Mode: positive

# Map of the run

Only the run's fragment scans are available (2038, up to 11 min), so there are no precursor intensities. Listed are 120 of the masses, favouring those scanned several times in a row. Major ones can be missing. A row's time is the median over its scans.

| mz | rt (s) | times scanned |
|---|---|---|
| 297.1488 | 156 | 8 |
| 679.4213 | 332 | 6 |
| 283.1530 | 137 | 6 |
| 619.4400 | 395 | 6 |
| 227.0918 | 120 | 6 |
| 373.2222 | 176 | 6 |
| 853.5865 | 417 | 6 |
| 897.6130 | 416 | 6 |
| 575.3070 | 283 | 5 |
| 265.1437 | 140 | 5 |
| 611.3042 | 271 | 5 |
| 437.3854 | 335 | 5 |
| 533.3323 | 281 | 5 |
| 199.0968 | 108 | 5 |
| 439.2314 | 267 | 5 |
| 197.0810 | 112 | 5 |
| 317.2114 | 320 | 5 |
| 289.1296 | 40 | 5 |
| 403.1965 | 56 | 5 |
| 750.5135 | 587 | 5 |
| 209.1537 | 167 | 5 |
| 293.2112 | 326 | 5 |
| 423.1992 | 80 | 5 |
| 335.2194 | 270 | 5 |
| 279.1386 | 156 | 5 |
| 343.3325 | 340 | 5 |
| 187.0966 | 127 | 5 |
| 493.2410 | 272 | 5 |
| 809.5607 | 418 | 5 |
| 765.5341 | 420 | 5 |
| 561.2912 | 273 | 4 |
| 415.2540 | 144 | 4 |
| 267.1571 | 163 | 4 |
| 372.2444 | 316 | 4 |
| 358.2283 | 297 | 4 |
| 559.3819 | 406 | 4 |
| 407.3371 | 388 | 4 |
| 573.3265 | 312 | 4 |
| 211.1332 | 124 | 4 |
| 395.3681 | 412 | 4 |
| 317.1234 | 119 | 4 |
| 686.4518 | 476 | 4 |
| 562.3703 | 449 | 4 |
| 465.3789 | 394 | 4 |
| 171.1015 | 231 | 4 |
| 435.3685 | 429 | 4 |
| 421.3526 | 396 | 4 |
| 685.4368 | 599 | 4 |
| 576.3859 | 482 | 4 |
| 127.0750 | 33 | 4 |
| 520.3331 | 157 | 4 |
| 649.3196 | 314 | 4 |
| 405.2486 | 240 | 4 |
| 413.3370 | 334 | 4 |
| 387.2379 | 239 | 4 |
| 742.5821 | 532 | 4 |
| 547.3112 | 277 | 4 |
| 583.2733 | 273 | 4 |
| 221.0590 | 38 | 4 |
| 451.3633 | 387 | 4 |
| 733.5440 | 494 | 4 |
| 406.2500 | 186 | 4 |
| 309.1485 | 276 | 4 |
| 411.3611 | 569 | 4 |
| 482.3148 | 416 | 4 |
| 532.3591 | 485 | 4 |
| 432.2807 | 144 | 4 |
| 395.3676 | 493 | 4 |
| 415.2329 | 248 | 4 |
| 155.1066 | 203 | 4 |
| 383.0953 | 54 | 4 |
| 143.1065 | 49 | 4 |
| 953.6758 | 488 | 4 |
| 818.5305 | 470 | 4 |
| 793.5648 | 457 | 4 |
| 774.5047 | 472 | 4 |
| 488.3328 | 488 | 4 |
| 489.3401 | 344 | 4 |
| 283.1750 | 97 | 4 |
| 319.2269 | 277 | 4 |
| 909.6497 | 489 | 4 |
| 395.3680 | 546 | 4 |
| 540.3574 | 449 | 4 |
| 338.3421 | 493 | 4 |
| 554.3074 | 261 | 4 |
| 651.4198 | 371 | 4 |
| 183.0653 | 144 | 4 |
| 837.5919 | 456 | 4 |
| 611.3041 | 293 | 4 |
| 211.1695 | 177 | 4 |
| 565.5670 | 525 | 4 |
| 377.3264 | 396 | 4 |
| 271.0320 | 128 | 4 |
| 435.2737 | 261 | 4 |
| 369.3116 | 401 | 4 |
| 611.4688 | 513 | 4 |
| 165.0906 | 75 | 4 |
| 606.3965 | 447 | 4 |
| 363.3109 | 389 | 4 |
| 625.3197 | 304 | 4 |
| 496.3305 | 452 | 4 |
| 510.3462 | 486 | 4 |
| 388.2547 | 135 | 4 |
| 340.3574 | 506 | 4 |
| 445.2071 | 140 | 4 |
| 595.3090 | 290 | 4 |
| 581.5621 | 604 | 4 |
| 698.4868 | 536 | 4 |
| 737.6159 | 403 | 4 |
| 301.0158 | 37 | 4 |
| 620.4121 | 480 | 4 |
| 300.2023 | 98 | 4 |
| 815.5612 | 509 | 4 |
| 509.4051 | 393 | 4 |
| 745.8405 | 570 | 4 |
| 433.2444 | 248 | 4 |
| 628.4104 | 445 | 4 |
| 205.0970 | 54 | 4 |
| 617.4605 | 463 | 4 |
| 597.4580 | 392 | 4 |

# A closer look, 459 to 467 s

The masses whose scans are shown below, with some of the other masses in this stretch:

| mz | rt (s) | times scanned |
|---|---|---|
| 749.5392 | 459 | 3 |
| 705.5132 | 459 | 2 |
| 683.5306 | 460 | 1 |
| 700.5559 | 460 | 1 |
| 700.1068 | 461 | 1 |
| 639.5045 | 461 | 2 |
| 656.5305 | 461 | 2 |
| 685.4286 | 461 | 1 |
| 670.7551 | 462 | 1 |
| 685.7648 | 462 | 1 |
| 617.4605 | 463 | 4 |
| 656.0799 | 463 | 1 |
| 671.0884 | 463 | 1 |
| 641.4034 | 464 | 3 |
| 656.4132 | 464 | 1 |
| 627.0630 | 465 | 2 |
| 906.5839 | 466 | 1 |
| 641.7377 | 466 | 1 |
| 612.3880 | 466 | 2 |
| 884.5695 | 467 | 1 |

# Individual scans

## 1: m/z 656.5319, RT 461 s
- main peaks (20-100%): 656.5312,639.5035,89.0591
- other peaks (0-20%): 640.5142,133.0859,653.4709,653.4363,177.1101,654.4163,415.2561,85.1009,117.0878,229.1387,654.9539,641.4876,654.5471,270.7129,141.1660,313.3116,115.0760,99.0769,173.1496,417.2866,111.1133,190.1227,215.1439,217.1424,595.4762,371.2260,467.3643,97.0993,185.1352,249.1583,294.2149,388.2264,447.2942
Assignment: Mass differences fit NH3 to 639.5035. Fragment formulas: 639.5035 C34H71O10+, 85.1009 C6H13+. Best ion formula, uncertain: C34H74NO10+.

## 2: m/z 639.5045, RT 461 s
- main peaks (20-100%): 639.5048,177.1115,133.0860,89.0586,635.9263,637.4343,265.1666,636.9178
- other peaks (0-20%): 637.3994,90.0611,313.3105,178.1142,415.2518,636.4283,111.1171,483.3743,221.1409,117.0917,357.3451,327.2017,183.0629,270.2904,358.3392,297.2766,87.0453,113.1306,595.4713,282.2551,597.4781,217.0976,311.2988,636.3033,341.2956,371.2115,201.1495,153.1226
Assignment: Assigned product ions: 415.2518 C18H39O10+, 313.3105 C20H41O2+, 111.1171 C8H15+. Best ion formula, uncertain: C34H71O10+.

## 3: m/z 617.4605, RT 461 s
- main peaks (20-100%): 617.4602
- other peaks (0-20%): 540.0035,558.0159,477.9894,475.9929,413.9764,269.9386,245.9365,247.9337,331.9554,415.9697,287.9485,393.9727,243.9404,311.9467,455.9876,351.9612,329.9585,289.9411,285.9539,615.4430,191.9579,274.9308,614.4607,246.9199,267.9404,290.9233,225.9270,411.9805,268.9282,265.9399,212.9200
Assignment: Best ion formula, uncertain: C32H66NaO9+. This ion alone may not settle the call.

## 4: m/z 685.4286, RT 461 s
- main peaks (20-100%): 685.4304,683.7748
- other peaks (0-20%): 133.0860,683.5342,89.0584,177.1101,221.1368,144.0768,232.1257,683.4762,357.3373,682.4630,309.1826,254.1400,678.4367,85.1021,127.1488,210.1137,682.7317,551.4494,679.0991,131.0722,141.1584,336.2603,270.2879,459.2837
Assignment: By mass alone: 144.0768 C5H10N3O2+, 133.0860 C6H13O3+, 127.1488 C9H19+. Often a marker: 133.0860 (polyethylene glycol unit); isomers are possible. No confident formula. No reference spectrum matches.

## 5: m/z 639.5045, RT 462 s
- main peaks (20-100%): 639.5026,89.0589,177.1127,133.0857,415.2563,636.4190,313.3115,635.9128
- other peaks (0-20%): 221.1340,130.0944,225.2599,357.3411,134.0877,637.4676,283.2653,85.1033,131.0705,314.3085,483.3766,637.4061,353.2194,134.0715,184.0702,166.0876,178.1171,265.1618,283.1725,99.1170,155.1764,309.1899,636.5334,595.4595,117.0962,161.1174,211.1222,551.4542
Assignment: Best ion formula, uncertain: C34H71O10+. A better scan would help confirm this.

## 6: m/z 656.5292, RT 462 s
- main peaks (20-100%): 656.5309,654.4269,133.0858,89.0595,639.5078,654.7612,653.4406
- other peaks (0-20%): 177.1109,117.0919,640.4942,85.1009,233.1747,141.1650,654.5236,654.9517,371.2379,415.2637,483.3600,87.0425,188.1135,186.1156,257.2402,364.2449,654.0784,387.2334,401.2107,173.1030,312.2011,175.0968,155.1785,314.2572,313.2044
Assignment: Best ion formula, uncertain: C34H74NO10+.

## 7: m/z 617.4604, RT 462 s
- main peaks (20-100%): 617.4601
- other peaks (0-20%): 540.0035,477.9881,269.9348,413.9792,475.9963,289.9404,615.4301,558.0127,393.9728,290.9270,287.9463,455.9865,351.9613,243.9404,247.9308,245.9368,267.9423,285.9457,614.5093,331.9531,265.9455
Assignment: Best ion formula, uncertain: C32H66NaO9+. This ion alone may not settle the call.

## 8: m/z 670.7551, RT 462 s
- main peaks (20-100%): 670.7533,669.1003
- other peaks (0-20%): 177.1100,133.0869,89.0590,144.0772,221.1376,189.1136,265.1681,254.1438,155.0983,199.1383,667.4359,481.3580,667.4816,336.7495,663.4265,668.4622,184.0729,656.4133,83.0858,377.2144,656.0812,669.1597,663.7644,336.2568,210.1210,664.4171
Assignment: By mass alone: 89.0590 C4H9O2+, 83.0858 C6H11+. Often a marker: 89.0590 (polyethylene glycol unit); isomers are possible. No confident formula. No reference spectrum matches.

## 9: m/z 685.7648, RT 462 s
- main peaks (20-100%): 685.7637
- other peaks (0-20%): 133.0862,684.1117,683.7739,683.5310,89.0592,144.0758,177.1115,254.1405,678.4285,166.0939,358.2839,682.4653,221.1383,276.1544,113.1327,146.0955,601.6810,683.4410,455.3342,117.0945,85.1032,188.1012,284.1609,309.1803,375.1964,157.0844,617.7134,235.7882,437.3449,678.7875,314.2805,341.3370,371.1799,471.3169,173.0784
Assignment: By mass alone: 133.0862 C6H13O3+, 113.1327 C8H17+, 89.0592 C4H9O2+. Often a marker: 133.0862 (polyethylene glycol unit), 89.0592 (polyethylene glycol unit); isomers are possible. No confident formula. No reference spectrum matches.

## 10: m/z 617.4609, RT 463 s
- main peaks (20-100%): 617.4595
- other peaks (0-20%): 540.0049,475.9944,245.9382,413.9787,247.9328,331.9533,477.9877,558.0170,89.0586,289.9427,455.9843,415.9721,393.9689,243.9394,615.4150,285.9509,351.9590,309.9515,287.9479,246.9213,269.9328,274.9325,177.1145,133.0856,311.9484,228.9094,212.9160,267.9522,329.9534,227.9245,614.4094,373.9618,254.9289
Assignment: Best ion formula, uncertain: C32H66NaO9+. This ion alone may not settle the call.

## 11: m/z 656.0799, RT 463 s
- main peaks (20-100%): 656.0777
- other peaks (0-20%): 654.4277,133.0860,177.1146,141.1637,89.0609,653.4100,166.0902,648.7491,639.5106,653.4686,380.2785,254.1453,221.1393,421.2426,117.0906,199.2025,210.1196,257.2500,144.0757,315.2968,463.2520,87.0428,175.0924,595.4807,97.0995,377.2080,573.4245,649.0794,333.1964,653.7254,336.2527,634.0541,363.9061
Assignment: By mass alone: 141.1637 C10H21+, 133.0860 C6H13O3+. Often a marker: 133.0860 (polyethylene glycol unit); isomers are possible. No confident formula. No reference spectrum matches.

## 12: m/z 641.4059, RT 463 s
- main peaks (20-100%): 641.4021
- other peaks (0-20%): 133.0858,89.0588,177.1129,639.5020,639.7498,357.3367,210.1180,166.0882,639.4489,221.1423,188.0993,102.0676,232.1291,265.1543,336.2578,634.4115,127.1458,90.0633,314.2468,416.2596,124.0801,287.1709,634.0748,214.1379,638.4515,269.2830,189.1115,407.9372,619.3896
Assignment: Best ion formula, uncertain: C36H58NaO8+. A better scan would help confirm this.

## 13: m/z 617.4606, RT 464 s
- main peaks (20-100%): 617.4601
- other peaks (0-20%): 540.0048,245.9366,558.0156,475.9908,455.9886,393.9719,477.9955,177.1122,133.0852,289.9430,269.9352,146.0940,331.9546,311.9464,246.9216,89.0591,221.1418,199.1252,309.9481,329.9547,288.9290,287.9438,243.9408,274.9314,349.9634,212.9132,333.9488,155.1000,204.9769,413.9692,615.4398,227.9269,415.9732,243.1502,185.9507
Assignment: The ion is C32H66NaO9+. This ion alone may not settle the call.

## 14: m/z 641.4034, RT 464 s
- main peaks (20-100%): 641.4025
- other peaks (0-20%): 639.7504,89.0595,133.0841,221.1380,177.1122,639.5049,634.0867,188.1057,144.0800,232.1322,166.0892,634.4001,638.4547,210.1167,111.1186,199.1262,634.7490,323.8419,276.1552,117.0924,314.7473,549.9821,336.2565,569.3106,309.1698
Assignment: Best ion formula, uncertain: C36H58NaO8+. A better scan would help confirm this.

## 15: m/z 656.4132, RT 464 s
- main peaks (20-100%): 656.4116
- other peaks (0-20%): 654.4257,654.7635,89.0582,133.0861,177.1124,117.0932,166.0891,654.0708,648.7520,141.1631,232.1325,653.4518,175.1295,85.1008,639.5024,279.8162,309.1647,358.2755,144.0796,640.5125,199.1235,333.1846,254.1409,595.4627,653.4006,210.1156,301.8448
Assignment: By mass alone: 141.1631 C10H21+, 133.0861 C6H13O3+, 85.1008 C6H13+. Often a marker: 133.0861 (polyethylene glycol unit); isomers are possible. No confident formula. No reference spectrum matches.

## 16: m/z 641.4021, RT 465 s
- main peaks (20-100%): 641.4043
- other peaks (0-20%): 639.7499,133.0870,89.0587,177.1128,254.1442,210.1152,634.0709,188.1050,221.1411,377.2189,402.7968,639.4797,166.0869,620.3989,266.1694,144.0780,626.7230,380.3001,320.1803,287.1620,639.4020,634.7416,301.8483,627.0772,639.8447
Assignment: Best ion formula, uncertain: C36H58NaO8+. A better scan would help confirm this.

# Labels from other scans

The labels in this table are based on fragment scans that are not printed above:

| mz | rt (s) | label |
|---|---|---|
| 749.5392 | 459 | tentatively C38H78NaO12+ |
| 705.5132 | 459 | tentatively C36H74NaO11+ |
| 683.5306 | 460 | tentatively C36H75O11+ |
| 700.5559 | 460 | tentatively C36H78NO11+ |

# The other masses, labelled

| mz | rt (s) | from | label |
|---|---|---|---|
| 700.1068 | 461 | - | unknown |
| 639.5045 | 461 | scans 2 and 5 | tentatively C34H71O10+ |
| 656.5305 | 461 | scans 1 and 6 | tentatively C34H74NO10+ |
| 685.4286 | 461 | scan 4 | unknown |
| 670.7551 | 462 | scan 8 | unknown |
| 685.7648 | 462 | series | likely a PEG-type polymer or detergent, one of a series 44.026 Da apart in neutral mass |
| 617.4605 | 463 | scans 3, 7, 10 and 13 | tentatively C32H66NaO9+ |
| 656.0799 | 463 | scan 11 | unknown |
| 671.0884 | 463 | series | likely a PEG-type polymer or detergent, one of a series 44.026 Da apart in neutral mass |
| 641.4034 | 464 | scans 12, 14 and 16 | tentatively C36H58NaO8+ |
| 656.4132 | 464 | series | likely a PEG-type polymer or detergent, one of a series 44.026 Da apart in neutral mass |
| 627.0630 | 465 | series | likely a PEG-type polymer or detergent, one of a series 44.026 Da apart in neutral mass |
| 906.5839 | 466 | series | likely a PEG-type polymer or detergent, one of a series 44.026 Da apart in neutral mass |
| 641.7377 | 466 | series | likely a PEG-type polymer or detergent, one of a series 44.026 Da apart in neutral mass |
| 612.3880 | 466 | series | likely a PEG-type polymer or detergent, one of a series 44.026 Da apart in neutral mass |
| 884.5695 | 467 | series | likely a PEG-type polymer or detergent, one of a series 44.026 Da apart in neutral mass |